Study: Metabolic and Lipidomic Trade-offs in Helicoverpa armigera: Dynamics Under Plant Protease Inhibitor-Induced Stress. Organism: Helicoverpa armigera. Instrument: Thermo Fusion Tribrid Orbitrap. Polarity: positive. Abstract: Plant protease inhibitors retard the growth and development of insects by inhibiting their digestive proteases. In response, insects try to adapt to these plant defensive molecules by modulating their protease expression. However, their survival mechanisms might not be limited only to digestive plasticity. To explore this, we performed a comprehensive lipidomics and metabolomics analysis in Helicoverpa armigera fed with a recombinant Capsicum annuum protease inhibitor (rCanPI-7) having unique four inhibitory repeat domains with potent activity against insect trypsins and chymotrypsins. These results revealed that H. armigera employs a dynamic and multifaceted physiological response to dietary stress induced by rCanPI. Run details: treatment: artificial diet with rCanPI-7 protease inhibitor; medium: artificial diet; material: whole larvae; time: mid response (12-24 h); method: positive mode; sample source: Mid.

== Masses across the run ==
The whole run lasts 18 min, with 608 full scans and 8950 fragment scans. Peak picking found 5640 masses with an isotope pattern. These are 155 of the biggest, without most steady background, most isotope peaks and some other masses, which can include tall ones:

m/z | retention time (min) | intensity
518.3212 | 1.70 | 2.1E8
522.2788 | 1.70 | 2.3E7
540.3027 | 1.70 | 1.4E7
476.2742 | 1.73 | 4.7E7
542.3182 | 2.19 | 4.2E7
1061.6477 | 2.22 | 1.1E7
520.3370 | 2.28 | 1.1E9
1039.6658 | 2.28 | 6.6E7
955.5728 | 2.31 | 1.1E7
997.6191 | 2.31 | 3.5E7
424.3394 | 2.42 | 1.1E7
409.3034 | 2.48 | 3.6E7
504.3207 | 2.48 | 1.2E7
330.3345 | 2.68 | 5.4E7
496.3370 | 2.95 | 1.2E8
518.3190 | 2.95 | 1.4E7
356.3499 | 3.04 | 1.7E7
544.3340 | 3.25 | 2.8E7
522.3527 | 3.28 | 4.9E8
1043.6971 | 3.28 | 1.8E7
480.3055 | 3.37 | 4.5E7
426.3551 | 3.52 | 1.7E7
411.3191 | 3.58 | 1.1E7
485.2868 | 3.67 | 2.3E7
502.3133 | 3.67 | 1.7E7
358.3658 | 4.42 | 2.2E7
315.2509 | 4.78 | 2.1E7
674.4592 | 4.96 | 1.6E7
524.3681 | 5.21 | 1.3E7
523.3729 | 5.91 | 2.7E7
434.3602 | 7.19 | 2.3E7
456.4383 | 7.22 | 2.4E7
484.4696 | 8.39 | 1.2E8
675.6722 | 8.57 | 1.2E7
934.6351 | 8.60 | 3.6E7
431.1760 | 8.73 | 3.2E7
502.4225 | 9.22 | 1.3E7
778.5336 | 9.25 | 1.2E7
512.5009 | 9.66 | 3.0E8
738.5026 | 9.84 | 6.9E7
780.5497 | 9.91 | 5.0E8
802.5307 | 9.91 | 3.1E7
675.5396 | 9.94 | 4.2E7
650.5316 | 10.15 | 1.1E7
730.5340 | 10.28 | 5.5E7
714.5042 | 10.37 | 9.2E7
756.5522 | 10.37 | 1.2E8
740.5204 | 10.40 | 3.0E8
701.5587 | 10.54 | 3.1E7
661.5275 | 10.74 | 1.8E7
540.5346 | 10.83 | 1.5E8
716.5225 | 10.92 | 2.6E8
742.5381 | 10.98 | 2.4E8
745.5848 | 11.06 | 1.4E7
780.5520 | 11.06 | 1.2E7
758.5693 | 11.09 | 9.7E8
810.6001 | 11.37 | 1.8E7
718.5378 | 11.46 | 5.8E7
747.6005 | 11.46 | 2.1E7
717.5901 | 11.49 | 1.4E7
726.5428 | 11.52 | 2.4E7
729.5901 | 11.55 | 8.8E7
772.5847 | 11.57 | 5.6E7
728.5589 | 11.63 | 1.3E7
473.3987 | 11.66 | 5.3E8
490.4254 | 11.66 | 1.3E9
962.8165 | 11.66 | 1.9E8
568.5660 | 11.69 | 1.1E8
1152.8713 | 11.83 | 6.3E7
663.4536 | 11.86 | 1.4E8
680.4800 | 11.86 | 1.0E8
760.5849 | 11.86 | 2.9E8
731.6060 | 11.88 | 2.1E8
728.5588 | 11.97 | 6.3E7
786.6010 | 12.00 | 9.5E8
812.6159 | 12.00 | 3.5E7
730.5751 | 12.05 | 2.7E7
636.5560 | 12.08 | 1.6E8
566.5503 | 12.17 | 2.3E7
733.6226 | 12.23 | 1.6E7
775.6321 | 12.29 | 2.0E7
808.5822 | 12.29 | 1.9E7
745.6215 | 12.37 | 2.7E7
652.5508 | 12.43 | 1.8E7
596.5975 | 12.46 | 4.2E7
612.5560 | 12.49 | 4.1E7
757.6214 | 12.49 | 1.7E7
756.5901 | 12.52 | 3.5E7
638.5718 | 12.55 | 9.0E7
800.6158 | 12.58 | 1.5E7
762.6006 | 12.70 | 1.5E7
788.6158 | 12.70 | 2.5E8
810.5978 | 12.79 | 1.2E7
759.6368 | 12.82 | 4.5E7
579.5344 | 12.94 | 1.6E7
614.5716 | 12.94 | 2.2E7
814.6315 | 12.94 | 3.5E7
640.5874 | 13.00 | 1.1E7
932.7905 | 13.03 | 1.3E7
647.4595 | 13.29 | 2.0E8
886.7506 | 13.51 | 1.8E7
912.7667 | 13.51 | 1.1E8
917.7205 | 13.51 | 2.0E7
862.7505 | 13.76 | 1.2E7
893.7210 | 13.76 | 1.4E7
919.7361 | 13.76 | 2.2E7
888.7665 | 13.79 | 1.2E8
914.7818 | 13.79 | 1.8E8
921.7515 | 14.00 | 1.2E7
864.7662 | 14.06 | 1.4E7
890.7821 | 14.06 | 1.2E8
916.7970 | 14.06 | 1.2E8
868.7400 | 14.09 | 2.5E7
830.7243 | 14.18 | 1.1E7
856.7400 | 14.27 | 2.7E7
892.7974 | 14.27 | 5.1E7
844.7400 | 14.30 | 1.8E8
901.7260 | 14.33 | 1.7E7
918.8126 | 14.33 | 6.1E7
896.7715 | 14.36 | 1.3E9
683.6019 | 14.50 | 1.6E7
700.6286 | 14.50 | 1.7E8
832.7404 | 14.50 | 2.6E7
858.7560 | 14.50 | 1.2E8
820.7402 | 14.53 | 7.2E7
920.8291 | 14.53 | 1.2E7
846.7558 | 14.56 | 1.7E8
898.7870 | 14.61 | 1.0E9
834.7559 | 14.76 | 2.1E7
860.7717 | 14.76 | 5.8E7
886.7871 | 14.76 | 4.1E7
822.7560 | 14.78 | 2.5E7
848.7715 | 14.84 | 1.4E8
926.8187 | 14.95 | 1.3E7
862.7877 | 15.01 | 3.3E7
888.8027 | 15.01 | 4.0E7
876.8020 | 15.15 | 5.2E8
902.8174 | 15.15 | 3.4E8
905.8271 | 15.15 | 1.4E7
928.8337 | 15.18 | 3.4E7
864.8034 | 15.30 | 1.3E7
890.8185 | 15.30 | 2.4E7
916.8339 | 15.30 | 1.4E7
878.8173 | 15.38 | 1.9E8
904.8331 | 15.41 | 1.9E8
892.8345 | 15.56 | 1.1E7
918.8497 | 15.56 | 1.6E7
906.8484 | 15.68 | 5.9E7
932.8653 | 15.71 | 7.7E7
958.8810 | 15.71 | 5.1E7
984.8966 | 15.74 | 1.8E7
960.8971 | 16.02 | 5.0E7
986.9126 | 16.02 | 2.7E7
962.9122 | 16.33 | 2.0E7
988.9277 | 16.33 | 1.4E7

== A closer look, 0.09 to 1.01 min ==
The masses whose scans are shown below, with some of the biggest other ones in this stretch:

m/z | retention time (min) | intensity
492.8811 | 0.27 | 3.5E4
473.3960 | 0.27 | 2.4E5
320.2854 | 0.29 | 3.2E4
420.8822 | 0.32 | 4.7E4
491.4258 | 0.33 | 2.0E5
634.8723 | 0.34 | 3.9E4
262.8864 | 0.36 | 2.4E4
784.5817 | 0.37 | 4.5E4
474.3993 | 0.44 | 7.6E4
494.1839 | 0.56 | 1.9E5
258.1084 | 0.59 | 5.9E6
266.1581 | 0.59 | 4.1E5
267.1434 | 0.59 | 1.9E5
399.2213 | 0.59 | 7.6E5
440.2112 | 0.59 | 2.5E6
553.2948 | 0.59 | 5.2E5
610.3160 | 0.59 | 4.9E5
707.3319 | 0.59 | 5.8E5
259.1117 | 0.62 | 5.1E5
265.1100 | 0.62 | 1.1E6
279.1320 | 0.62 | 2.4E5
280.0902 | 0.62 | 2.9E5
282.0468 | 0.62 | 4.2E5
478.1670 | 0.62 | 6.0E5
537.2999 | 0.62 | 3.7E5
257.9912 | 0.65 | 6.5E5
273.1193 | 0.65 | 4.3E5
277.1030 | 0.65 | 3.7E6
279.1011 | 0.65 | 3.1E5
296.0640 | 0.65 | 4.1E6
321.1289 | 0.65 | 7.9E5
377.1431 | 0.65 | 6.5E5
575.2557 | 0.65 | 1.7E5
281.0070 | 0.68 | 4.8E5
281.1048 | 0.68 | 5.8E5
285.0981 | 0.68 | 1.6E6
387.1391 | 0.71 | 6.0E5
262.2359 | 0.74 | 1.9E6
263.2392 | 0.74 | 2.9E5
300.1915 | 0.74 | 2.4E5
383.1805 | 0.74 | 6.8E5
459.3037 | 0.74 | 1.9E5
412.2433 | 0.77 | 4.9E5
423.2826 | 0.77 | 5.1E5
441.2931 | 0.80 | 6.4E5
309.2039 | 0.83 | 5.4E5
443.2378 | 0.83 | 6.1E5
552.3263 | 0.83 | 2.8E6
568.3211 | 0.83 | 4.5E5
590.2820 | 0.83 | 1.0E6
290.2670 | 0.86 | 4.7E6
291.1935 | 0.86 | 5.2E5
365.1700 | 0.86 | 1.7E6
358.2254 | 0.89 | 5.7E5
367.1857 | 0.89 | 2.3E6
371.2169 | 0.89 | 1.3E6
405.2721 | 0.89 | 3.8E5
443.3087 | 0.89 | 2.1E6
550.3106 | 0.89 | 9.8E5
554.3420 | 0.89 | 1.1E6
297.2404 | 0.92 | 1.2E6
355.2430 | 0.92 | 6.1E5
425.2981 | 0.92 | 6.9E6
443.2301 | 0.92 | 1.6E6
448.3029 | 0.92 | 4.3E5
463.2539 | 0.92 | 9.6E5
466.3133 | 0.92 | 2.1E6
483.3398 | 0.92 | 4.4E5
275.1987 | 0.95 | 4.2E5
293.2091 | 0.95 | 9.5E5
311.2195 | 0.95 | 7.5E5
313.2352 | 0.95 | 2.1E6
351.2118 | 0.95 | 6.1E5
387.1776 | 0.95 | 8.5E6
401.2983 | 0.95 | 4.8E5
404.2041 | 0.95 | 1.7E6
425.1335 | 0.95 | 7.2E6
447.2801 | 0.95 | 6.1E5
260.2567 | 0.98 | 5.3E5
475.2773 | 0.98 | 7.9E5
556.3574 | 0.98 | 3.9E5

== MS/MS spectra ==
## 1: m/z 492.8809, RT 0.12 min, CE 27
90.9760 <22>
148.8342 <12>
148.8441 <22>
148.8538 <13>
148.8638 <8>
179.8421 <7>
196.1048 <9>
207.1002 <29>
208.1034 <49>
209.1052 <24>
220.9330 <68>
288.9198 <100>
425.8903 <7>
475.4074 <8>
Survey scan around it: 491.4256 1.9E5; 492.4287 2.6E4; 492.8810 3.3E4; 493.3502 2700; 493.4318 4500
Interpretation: Reads as inorganic or metal-containing ion. A better scan would help confirm this. The spectrum may be mixed.

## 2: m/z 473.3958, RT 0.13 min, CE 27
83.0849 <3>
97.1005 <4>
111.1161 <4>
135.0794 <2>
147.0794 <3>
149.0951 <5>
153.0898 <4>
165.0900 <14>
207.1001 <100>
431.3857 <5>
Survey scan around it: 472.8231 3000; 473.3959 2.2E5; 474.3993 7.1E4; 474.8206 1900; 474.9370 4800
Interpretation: [M+H]+ of C31H52O3; probably alpha-TOCHOPHERYL ACETATE, CC(=O)Oc1c(C)c(C)c2c(c1C)CCC(C)(CCCC(C)CCCC(C)CCCC(C)C)O2 or a near isomer. Likely class: Prenol lipids.
Peak formulas, by exact mass:
- 149.0951: C10H13O+
- 165.0900: C10H13O2+
- 207.1001: C12H15O3+
- 431.3857: C29H51O2+

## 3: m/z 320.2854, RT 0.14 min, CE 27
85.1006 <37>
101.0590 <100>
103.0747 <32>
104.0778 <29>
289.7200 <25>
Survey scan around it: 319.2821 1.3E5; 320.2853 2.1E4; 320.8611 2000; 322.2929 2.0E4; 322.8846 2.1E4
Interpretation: Likely formula C18H38O4 ([M+H]+, ion C18H39O4+). What was isolated is the M+1 isotope of that ion.

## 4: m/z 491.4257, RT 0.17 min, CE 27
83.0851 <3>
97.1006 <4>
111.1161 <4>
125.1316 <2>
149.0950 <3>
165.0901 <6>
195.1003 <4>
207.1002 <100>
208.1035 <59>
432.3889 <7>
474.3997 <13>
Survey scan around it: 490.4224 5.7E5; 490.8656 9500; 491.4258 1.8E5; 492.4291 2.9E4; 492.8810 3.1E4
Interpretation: Tentatively alpha-TOCHOPHERYL ACETATE, CC(=O)Oc1c(C)c(C)c2c(c1C)CCC(C)(CCCC(C)CCCC(C)CCCC(C)C)O2 or a related isomer (C31H52O3, [M+NH4]+). Likely class: Prenol lipids. What was isolated is the M+1 isotope of that ion.

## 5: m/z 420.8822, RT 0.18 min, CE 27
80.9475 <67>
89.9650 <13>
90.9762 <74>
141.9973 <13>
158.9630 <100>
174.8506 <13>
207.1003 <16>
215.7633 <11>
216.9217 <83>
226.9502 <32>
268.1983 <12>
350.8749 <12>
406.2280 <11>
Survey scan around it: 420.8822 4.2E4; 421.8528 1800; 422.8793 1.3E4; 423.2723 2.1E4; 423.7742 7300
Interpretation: Reads as inorganic or metal-containing ion.

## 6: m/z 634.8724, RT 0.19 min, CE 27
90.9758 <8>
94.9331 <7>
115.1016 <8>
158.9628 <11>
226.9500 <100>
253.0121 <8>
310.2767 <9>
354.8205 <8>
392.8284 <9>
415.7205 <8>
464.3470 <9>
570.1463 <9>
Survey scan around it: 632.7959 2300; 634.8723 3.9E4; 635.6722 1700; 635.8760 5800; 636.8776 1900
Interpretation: Reads as salt cluster ion.

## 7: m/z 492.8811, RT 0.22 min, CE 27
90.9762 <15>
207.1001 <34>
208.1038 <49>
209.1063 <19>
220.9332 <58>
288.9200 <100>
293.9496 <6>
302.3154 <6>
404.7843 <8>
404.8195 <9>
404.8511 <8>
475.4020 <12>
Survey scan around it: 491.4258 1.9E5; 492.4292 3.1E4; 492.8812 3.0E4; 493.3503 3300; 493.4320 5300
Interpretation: Reads as inorganic or metal-containing ion. A better scan would help confirm this. The spectrum may be mixed.

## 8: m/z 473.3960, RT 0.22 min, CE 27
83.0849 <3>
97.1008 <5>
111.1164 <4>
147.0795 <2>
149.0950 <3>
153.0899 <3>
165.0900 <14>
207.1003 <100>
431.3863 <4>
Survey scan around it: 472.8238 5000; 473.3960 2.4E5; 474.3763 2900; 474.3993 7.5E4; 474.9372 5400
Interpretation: [M+H]+ of C31H52O3; probably alpha-TOCHOPHERYL ACETATE, CC(=O)Oc1c(C)c(C)c2c(c1C)CCC(C)(CCCC(C)CCCC(C)CCCC(C)C)O2 or a near isomer. Likely class: Prenol lipids.
Peak formulas, by exact mass:
- 97.1008: C7H13+
- 111.1164: C8H15+
- 165.0900: C10H13O2+
- 207.1003: C12H15O3+

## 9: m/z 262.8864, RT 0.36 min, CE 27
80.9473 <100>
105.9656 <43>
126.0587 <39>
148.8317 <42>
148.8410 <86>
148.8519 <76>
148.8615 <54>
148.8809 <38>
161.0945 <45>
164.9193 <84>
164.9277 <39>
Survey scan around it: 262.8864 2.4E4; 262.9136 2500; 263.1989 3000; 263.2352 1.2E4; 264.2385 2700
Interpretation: Reads as inorganic or metal-containing ion.

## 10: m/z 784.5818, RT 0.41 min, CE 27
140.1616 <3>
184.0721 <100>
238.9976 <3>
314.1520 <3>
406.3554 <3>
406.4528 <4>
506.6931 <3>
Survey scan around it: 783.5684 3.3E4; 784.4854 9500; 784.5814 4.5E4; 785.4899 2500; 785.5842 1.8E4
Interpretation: Likely formula C44H82NO8P ([M+H]+, ion C44H83NO8P+).
Peak formulas, by exact mass:
- 184.0721: C5H15NO4P+

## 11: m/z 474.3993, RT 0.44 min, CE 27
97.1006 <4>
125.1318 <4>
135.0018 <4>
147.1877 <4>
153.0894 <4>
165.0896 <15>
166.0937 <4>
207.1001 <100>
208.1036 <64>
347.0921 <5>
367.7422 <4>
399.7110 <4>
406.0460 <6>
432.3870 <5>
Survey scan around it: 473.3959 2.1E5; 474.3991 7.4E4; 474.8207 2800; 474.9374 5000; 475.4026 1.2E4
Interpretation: Tentatively alpha-TOCHOPHERYL ACETATE, CC(=O)Oc1c(C)c(C)c2c(c1C)CCC(C)(CCCC(C)CCCC(C)CCCC(C)C)O2 or a related isomer (C31H52O3, [M+H]+). Likely class: Prenol lipids. What was isolated is the M+1 isotope of that ion.

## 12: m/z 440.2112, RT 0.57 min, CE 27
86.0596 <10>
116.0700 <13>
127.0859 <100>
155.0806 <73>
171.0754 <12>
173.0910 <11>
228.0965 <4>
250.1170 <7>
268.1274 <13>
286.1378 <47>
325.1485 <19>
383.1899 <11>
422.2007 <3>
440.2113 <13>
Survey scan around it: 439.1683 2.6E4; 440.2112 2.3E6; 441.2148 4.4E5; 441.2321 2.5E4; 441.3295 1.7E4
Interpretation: [M+H]+ of C19H29N5O7; probably NCC(=O)N1CCCC1C(=O)N1CC(O)CC1C(=O)NCC(=O)N1CCCC1C(=O)O or a near isomer.
Peak formulas, by exact mass:
- 86.0596: C4H8NO+
- 116.0700: C5H10NO2+
- 127.0859: C6H11N2O+
- 155.0806: C7H11N2O2+
- 171.0754: C7H11N2O3+
- 173.0910: C7H13N2O3+
- 250.1170: C12H16N3O3+
- 268.1274: C12H18N3O4+
- 286.1378: C12H20N3O5+
- 325.1485: C14H21N4O5+
- 383.1899: C17H27N4O6+
- 440.2113: precursor

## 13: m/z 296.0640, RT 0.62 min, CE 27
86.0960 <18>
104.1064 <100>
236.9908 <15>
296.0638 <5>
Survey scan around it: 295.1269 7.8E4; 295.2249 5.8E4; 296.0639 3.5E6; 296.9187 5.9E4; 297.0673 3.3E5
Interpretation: Likely Glycero-3-phosphocholine, C[N+](C)(C)CCOP(=O)([O-])OCC(O)CO (C8H20NO6P, [M+K]+).
Ranked candidates for C8H20NO6P [M+K]+:
- Glycero-3-phosphocholine, C[N+](C)(C)CCOP(=O)([O-])OCC(O)CO: 0.87
- none of these: 0.13
Peak formulas, by exact mass:
- 86.0960: C5H12N+
- 104.1064: C5H14NO+ choline
- 236.9908: C5H11KO6P+
- 296.0638: precursor

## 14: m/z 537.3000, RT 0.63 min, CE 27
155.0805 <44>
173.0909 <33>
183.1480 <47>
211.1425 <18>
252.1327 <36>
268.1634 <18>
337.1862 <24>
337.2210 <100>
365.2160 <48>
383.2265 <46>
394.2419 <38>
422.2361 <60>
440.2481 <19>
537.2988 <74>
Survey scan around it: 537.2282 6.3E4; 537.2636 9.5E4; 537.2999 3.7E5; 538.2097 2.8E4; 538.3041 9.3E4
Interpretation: Tentatively CCC(C)C(NC(=O)C1CCCN1C(=O)CNC(=O)C1CCCN1)C(=O)NCC(=O)N1CCCC1C(=O)O or a related isomer (C25H40N6O7, [M+H]+). Likely class: Polypeptides.
Ranked candidates for C25H40N6O7 [M+H]+:
- CCC(C)C(NC(=O)C1CCCN1C(=O)CNC(=O)C1CCCN1)C(=O)NCC(=O)N1CCCC1C(=O)O: 0.29
- CC(C)CC(NC(=O)C1CCCN1C(=O)CNC(=O)C1CCCN1)C(=O)NCC(=O)N1CCCC1C(=O)O (in silico): 0.07
- none of these: 0.64
Peak formulas, by exact mass:
- 155.0805: C7H11N2O2+
- 173.0909: C7H13N2O3+
- 183.1480: C10H19N2O+
- 211.1425: C11H19N2O2+
- 252.1327: C12H18N3O3+
- 337.1862: C16H25N4O4+
- 394.2419: C19H32N5O4+
- 422.2361: C20H32N5O5+
- 440.2481: C20H34N5O6+
- 537.2988: precursor

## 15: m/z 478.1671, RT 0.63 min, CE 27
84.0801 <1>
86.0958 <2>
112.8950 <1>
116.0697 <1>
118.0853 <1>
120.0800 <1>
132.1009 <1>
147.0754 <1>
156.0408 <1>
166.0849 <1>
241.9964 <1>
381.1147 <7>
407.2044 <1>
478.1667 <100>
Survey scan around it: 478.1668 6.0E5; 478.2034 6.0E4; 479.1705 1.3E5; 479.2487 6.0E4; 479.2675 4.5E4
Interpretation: Elutes with scan 12, and together they fit one molecule, C19H29N5O7, as [M+H]+ there and [M+K]+ here. That would make the ion C19H29KN5O7+.
Peak formulas, by exact mass:
- 84.0801: C5H10N+
- 86.0958: C5H12N+
- 116.0697: C5H10NO2+
- 118.0853: C5H12NO2+
- 120.0800: C8H10N+
- 132.1009: C6H14NO2+
- 147.0754: C5H11N2O3+
- 166.0849: C9H12NO2+
- 381.1147: C14H22KN4O6+
- 478.1667: precursor

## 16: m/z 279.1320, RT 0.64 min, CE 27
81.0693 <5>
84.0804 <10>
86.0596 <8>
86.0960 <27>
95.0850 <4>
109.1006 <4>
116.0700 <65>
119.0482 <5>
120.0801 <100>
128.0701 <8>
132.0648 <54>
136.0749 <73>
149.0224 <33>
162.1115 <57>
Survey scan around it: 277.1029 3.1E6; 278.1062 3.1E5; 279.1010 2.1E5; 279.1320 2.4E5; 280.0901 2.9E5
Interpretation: Tentatively tyrosyl-proline, NC(Cc1ccc(O)cc1)C(=O)N1CCCC1C(=O)O or a related isomer (C14H18N2O4, [M+H]+). Likely class: Carboxylic acids and derivatives. The spectrum may be mixed.
Ranked candidates for C14H18N2O4 [M+H]+:
- tyrosyl-proline, NC(Cc1ccc(O)cc1)C(=O)N1CCCC1C(=O)O: 0.31
- NC(Cc1ccccc1)C(=O)N1CC(O)CC1C(=O)O: 0.12
- none of these: 0.57
Peak formulas, by exact mass:
- 81.0693: C6H9+
- 84.0804: C5H10N+
- 86.0596: C4H8NO+
- 86.0960: C5H12N+
- 109.1006: C8H13+
- 116.0700: C5H10NO2+
- 119.0482: C8H7O+
- 120.0801: C8H10N+
- 128.0701: C6H10NO2+
- 132.0648: C5H10NO3+
- 136.0749: C8H10NO+
- 149.0224: C8H5O3+

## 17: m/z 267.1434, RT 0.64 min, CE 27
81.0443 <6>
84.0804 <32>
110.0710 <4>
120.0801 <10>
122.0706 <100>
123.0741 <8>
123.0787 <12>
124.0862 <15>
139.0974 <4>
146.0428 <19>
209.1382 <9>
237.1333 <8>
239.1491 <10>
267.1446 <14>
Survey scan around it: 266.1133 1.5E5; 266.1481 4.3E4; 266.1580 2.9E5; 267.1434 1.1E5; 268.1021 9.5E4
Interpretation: Tentative composition C12H19N4O3+. The spectrum may be mixed.
Peak formulas, by exact mass:
- 81.0443: C4H5N2+
- 84.0804: C5H10N+
- 110.0710: C5H8N3+
- 120.0801: C8H10N+
- 122.0706: C6H8N3+
- 123.0787: C8H11O+
- 124.0862: C6H10N3+
- 139.0974: C6H11N4+
- 209.1382: C10H17N4O+
- 237.1333: C11H17N4O2+
- 239.1491: C11H19N4O2+
- 267.1446: precursor

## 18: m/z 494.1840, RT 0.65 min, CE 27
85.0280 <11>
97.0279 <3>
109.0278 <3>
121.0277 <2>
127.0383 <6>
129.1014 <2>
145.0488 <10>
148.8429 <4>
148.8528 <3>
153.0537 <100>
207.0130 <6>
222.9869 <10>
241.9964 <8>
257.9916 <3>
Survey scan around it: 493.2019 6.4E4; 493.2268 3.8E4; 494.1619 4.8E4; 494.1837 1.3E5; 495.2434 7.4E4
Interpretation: Likely formula C20H28O13 ([M+NH4]+, ion C20H32NO13+). A better scan would help confirm this.
Peak formulas, by exact mass:
- 85.0280: C4H5O2+
- 127.0383: C6H7O3+
- 145.0488: C6H9O4+
- 153.0537: C8H9O3+
- 207.0130: C6H7O8+

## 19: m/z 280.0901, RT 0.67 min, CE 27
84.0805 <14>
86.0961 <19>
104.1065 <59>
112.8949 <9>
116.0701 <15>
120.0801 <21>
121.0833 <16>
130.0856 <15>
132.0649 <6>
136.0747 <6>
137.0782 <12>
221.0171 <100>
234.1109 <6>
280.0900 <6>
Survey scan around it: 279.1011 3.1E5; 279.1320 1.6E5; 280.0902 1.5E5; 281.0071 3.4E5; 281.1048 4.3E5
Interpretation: Comes out with scan 13, and together they fit one molecule, C8H20NO6P, as [M+K]+ there and [M+Na]+ here. [M+Na]+ of C8H20NO6P; probably Glycero-3-phosphocholine, C[N+](C)(C)CCOP(=O)([O-])OCC(O)CO or a near isomer.
Ranked candidates for C8H20NO6P [M+Na]+:
- Glycero-3-phosphocholine, C[N+](C)(C)CCOP(=O)([O-])OCC(O)CO: 0.36
- beta-glycerylphosphocholine, C[N+](C)(C)CCOP(=O)([O-])OC(CO)CO: 0.07
- none of these: 0.57
Peak formulas, by exact mass:
- 84.0805: C5H10N+
- 86.0961: C5H12N+
- 104.1065: C5H14NO+
- 116.0701: C5H10NO2+
- 120.0801: C8H10N+
- 130.0856: C6H12NO2+
- 132.0649: C5H10NO3+
- 136.0747: C8H10NO+
- 221.0171: C5H11NaO6P+
- 280.0900: precursor

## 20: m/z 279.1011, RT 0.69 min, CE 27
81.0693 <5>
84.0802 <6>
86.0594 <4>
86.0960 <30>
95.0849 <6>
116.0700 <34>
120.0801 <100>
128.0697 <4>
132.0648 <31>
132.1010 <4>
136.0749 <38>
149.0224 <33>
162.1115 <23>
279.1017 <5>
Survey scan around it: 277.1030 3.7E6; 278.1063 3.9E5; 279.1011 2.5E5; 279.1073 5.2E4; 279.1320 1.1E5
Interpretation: Tentative composition C10H19N2O5S+. The call may need more than this one scan. The spectrum may be mixed.
Ranked candidates for C10H18N2O5S [M+H]+:
- gamma-Glutamylmethionine, CSCCC(NC(=O)CCC(N)C(=O)O)C(=O)O: 0.36
- none of these: 0.64
Peak formulas, by exact mass:
- 81.0693: C6H9+
- 84.0802: C5H10N+
- 86.0594: C4H8NO+
- 86.0960: C5H12N+
- 95.0849: C7H11+
- 116.0700: C5H10NO2+
- 120.0801: C8H10N+
- 128.0697: C6H10NO2+
- 132.0648: C5H10NO3+
- 136.0749: C8H10NO+
- 149.0224: C8H5O3+
- 162.1115: C7H16NO3+
- 279.1017: precursor

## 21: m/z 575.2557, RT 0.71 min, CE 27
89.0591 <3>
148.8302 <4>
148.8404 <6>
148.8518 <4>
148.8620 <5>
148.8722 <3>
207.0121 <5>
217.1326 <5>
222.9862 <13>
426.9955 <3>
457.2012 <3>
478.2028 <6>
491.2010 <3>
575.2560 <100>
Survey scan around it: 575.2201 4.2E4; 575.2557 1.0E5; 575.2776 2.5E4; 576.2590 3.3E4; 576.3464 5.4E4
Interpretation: Comes out with scan 14, and together they fit one molecule, C25H40N6O7, as [M+H]+ there and [M+K]+ here. That would make the ion C25H40KN6O7+.
Peak formulas, by exact mass:
- 478.2028: C20H33KN5O6+
- 575.2560: precursor

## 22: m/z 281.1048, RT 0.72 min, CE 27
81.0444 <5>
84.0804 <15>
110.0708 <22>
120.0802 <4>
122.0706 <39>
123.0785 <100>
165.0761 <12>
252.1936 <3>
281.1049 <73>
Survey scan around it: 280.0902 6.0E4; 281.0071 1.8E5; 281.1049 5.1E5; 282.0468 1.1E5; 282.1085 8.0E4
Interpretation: Tentative composition C12H17N4O2S+.
Ranked candidates for C12H16N4O2S [M+H]+:
- Cc1ncc(Cn2c(C)c(CCO)sc2=O)c(N)n1: 0.44
- none of these: 0.56
Peak formulas, by exact mass:
- 81.0444: C4H5N2+
- 84.0804: C5H10N+
- 110.0708: C5H8N3+
- 120.0802: C8H10N+
- 122.0706: C6H8N3+
- 165.0761: C7H9N4O+
- 281.1049: precursor

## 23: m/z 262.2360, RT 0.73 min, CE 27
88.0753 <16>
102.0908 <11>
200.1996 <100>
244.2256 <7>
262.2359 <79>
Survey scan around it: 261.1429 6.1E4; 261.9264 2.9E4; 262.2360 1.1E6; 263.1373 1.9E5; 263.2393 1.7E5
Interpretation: Tentatively 2-[2-(2-hydroxyethoxy)ethyl-octylamino]ethanol, CCCCCCCCN(CCO)CCOCCO (C14H31NO3, [M+H]+). Likely class: Organonitrogen compounds.
Ranked candidates for C14H31NO3 [M+H]+:
- 2-[2-(2-hydroxyethoxy)ethyl-octylamino]ethanol, CCCCCCCCN(CCO)CCOCCO: 0.70
- none of these: 0.30
Peak formulas, by exact mass:
- 88.0753: C4H10NO+
- 102.0908: C5H12NO+
- 200.1996: C12H26NO+
- 244.2256: C14H30NO2+
- 262.2359: precursor

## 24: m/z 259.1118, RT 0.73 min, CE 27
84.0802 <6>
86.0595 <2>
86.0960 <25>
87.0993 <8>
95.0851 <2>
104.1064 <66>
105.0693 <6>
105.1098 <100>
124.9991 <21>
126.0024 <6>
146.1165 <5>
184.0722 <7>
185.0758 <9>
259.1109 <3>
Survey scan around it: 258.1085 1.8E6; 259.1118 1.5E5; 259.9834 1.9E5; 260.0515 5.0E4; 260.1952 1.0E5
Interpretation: Tentative composition C8H21NO6P+. What was isolated is the M+1 isotope of that ion.

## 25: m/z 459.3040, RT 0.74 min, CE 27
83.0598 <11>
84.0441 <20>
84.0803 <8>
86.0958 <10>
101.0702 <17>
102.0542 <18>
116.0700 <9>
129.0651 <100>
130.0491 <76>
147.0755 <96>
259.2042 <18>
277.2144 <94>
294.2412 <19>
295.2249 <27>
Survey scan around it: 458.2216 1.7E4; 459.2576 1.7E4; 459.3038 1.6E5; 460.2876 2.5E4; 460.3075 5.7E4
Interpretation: Likely formula C23H42N2O7 ([M+H]+, ion C23H43N2O7+). Likely class: Carboxylic acids and derivatives.
Peak formulas, by exact mass:
- 83.0598: C4H7N2+
- 84.0441: C4H6NO+
- 84.0803: C5H10N+
- 86.0958: C5H12N+
- 101.0702: C4H9N2O+
- 102.0542: C4H8NO2+
- 116.0700: C5H10NO2+
- 129.0651: C5H9N2O2+
- 130.0491: C5H8NO3+
- 147.0755: C5H11N2O3+
- 277.2144: C18H29O2+
- 294.2412: C18H32NO2+
- 295.2249: C18H31O3+

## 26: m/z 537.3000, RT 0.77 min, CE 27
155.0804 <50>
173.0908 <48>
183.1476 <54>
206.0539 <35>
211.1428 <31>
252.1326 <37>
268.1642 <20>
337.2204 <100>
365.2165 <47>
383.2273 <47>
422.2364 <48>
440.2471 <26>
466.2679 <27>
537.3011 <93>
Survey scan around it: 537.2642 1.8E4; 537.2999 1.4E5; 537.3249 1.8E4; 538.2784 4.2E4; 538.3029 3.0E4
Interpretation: Tentatively CCC(C)C(NC(=O)C1CCCN1C(=O)CNC(=O)C1CCCN1)C(=O)NCC(=O)N1CCCC1C(=O)O or a related isomer (C25H40N6O7, [M+H]+). Likely class: Polypeptides. A better scan would help confirm this.
Ranked candidates for C25H40N6O7 [M+H]+:
- CCC(C)C(NC(=O)C1CCCN1C(=O)CNC(=O)C1CCCN1)C(=O)NCC(=O)N1CCCC1C(=O)O: 0.26
- CC(C)CC(NC(=O)C1CCCN1C(=O)CNC(=O)C1CCCN1)C(=O)NCC(=O)N1CCCC1C(=O)O (in silico): 0.06
- none of these: 0.68
Peak formulas, by exact mass:
- 155.0804: C7H11N2O2+
- 173.0908: C7H13N2O3+
- 183.1476: C10H19N2O+
- 206.0539: C9H8N3O3+
- 211.1428: C11H19N2O2+
- 252.1326: C12H18N3O3+
- 268.1642: C13H22N3O3+
- 422.2364: C20H32N5O5+
- 440.2471: C20H34N5O6+
- 466.2679: C22H36N5O6+
- 537.3011: precursor

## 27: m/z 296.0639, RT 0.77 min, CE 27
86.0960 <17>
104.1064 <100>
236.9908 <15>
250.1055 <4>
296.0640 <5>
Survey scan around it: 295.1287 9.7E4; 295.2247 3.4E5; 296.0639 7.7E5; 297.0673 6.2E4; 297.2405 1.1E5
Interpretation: Likely Glycero-3-phosphocholine, C[N+](C)(C)CCOP(=O)([O-])OCC(O)CO (C8H20NO6P, [M+K]+). Likely class: Glycerophospholipids.
Ranked candidates for C8H20NO6P [M+K]+:
- Glycero-3-phosphocholine, C[N+](C)(C)CCOP(=O)([O-])OCC(O)CO: 0.86
- none of these: 0.14
Peak formulas, by exact mass:
- 86.0960: C5H12N+
- 104.1064: C5H14NO+ choline
- 236.9908: C5H11KO6P+
- 296.0640: precursor

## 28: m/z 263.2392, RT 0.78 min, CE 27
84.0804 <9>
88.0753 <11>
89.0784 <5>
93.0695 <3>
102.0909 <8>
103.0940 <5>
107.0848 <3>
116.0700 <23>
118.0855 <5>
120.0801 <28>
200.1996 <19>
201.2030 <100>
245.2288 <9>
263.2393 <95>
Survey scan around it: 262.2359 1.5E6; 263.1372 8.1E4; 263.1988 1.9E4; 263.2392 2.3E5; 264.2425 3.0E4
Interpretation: Tentative composition C14H32NO3+. What was isolated is the M+1 isotope of that ion.

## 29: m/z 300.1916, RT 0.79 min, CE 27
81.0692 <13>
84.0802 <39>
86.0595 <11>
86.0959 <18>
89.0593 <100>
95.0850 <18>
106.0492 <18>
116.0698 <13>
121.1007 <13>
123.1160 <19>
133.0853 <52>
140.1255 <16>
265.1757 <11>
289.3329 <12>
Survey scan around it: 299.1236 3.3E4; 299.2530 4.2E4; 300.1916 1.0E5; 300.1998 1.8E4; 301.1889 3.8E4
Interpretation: Appears at about the same time as scan 23, and together they fit one molecule, C14H31NO3, as [M+H]+ there and [M+K]+ here. Going by this scan only: Tentative composition C14H26N3O4+. A better scan would help confirm this.
Peak formulas, by exact mass:
- 81.0692: C6H9+
- 84.0802: C5H10N+
- 86.0595: C4H8NO+
- 86.0959: C5H12N+
- 95.0850: C7H11+
- 106.0492: C3H8NO3+
- 116.0698: C5H10NO2+
- 121.1007: C9H13+
- 123.1160: C9H15+

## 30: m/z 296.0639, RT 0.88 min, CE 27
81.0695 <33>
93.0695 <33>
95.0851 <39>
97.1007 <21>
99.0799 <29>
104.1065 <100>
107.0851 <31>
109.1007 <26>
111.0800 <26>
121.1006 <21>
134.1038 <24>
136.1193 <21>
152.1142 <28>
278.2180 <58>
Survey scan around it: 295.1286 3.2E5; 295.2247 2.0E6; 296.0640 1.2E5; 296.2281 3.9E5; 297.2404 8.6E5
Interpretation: Likely Glycero-3-phosphocholine, C[N+](C)(C)CCOP(=O)([O-])OCC(O)CO (C8H20NO6P, [M+K]+). A better scan would help confirm this. The spectrum may be mixed.
Ranked candidates for C8H20NO6P [M+K]+:
- Glycero-3-phosphocholine, C[N+](C)(C)CCOP(=O)([O-])OCC(O)CO: 0.87
- none of these: 0.13
Peak formulas, by exact mass:
- 81.0695: C6H9+
- 93.0695: C7H9+
- 95.0851: C7H11+
- 97.1007: C7H13+
- 99.0799: C6H11O+
- 104.1065: C5H14NO+ choline
- 107.0851: C8H11+
- 109.1007: C8H13+
- 111.0800: C7H11O+

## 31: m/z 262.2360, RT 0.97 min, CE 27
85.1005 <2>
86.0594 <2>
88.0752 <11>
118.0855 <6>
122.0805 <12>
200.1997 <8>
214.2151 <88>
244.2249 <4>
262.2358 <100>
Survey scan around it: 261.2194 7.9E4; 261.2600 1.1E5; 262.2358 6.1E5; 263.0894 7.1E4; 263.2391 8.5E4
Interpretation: Likely formula C14H31NO3 ([M+H]+, ion C14H32NO3+).
Ranked candidates for C14H31NO3 [M+H]+:
- N,N-bis(2-hydroxyethyl)decan-1-amine oxide, CCCCCCCCCC[N+]([O-])(CCO)CCO: 0.35
- none of these: 0.65
Peak formulas, by exact mass:
- 88.0752: C4H10NO+
- 118.0855: C5H12NO2+
- 122.0805: C4H12NO3+
- 200.1997: C12H26NO+
- 214.2151: C13H28NO+
- 244.2249: C14H30NO2+
- 262.2358: precursor

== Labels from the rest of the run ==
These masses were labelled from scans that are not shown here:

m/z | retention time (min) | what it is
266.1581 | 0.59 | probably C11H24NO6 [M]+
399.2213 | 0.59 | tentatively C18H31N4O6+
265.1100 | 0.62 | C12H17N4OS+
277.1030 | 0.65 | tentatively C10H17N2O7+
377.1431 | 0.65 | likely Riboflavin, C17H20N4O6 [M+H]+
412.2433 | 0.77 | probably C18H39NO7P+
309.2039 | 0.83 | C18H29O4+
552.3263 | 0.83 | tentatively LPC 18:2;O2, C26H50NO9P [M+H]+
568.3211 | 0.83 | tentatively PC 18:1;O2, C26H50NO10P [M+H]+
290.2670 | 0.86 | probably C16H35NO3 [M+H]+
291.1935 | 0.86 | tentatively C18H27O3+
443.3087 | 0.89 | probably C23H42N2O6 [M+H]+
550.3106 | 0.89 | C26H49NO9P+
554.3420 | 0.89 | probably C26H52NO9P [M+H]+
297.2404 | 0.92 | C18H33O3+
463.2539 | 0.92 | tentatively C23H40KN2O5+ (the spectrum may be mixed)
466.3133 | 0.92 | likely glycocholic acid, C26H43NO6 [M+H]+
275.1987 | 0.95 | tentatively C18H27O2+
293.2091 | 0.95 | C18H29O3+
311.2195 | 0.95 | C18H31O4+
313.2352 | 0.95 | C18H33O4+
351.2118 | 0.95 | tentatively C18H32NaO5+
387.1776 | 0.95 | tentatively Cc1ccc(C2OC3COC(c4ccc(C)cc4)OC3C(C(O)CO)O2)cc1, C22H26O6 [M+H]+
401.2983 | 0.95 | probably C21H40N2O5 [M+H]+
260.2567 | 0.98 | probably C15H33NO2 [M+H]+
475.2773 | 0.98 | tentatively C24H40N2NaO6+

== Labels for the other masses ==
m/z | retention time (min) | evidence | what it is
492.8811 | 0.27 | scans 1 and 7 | probably an inorganic or metal-containing ion
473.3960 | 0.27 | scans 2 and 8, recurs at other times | likely alpha-TOCHOPHERYL ACETATE or an isomer, C31H52O3 [M+H]+ (perhaps background, or a peak's tail)
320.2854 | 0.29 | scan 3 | perhaps an isotope peak of C18H39O4+
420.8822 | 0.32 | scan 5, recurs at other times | probably an inorganic or metal-containing ion (perhaps background, or a peak's tail)
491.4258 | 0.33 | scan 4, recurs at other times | perhaps an isotope peak of C31H56NO3+ (perhaps background, or a peak's tail)
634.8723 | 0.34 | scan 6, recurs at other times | probably a salt cluster ion (perhaps background, or a peak's tail)
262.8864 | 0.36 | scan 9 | probably an inorganic or metal-containing ion
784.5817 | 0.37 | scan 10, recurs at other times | probably C44H82NO8P [M+H]+ (perhaps background, or a peak's tail)
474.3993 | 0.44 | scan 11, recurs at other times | perhaps an isotope peak of C31H53O3+ (perhaps background, or a peak's tail)
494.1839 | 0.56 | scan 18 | probably C20H28O13 [M+NH4]+
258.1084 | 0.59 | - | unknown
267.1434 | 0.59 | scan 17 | tentatively C12H19N4O3+ (the spectrum may be mixed)
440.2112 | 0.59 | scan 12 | likely NCC(=O)N1CCCC1C(=O)N1CC(O)CC1C(=O)NCC(=O)N1CCCC1C(=O)O or an isomer, C19H29N5O7 [M+H]+
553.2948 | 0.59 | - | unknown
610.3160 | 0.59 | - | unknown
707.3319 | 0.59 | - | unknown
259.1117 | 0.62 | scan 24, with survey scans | probably an isotope peak of 258.1084
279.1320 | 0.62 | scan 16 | tentatively tyrosyl-proline or an isomer, C14H18N2O4 [M+H]+ (the spectrum may be mixed)
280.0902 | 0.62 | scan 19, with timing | probably [M+Na]+ of the molecule that gives 296.0640 (likely Glycero-3-phosphocholine)
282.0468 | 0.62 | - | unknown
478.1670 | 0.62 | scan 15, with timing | probably [M+K]+ of the molecule that gives 440.2112 (C19H29N5O7)
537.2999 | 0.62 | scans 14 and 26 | tentatively CCC(C)C(NC(=O)C1CCCN1C(=O)CNC(=O)C1CCCN1)C(=O)NCC(=O)N1CCCC1C(=O)O or an isomer, C25H40N6O7 [M+H]+
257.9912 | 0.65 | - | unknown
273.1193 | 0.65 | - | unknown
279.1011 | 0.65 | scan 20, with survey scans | probably an isotope peak of 277.1030, and not the ion that its scan alone suggests
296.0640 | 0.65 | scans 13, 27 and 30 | likely Glycero-3-phosphocholine, C8H20NO6P [M+K]+
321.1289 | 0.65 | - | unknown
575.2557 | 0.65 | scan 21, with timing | probably [M+K]+ of the molecule that gives 537.2999 (C25H40N6O7)
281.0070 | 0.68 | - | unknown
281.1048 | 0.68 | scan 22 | tentatively C12H17N4O2S+
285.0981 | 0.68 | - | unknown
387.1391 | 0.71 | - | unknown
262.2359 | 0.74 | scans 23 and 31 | tentatively 2-[2-(2-hydroxyethoxy)ethyl-octylamino]ethanol, C14H31NO3 [M+H]+, usually a lab contaminant
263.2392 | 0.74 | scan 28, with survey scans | probably an isotope peak of 262.2359
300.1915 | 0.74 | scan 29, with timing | tentatively C14H26N3O4+, though it may just be [M+K]+ of the molecule that gives 262.2359 (C14H31NO3), usually a lab contaminant
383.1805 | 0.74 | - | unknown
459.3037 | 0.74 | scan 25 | probably C23H42N2O7 [M+H]+
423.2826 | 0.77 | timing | probably [M+H-2H2O]+ of the molecule that gives 459.3037 (C23H42N2O7)
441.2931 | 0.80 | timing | probably [M+H-H2O]+ of the molecule that gives 459.3037 (C23H42N2O7)
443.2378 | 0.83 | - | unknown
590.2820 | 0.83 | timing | probably [M+K]+ of the molecule that gives 552.3263 (tentatively LPC 18:2;O2)
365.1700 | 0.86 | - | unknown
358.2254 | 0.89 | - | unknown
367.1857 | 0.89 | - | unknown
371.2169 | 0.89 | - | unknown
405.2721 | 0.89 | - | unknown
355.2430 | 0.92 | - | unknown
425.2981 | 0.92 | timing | probably [M+H-H2O]+ of the molecule that gives 443.3087 (C23H42N2O6)
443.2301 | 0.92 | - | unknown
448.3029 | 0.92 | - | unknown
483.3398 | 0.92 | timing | probably [M+NH4]+ of the molecule that gives 466.3133 (likely glycocholic acid)
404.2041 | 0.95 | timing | probably [M+NH4]+ of the molecule that gives 387.1776 (C22H26O6)
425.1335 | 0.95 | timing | probably [M+K]+ of the molecule that gives 387.1776 (C22H26O6)
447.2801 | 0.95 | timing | probably [M+Na]+ of the molecule that gives 463.2539 (tentatively C23H40N2O5)
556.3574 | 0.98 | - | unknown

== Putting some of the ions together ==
- At 0.59 min, 2 masses probably come from one molecule, likely NCC(=O)N1CCCC1C(=O)N1CC(O)CC1C(=O)NCC(=O)N1CCCC1C(=O)O or an isomer (C19H29N5O7): 440.2112 [M+H]+ and 478.1670 [M+K]+.
- At 0.62 min, 2 masses probably come from one molecule, tentatively CCC(C)C(NC(=O)C1CCCN1C(=O)CNC(=O)C1CCCN1)C(=O)NCC(=O)N1CCCC1C(=O)O or an isomer (C25H40N6O7): 537.2999 [M+H]+ and 575.2557 [M+K]+.
- At 0.65 min, 2 masses probably come from one molecule, likely Glycero-3-phosphocholine (C8H20NO6P): 296.0640 [M+K]+ and 280.0902 [M+Na]+.
- At 0.74 min, 3 masses probably come from one molecule, C23H42N2O7: 459.3037 [M+H]+, 441.2931 [M+H-H2O]+ and 423.2826 [M+H-2H2O]+.
- At 0.83 min, 2 masses probably come from one molecule, tentatively LPC 18:2;O2 (C26H50NO9P): 552.3263 [M+H]+ and 590.2820 [M+K]+.
- At 0.89 min, 2 masses probably come from one molecule, C23H42N2O6: 443.3087 [M+H]+ and 425.2981 [M+H-H2O]+.
- At 0.92 min, 2 masses probably come from one molecule, likely glycocholic acid (C26H43NO6): 466.3133 [M+H]+ and 483.3398 [M+NH4]+.
- At 0.92 min, 2 masses probably come from one molecule, C23H40N2O5: 463.2539 [M+K]+ and 447.2801 [M+Na]+.
- At 0.95 min, 3 masses probably come from one molecule, tentatively Cc1ccc(C2OC3COC(c4ccc(C)cc4)OC3C(C(O)CO)O2)cc1 (C22H26O6): 387.1776 [M+H]+, 404.2041 [M+NH4]+ and 425.1335 [M+K]+.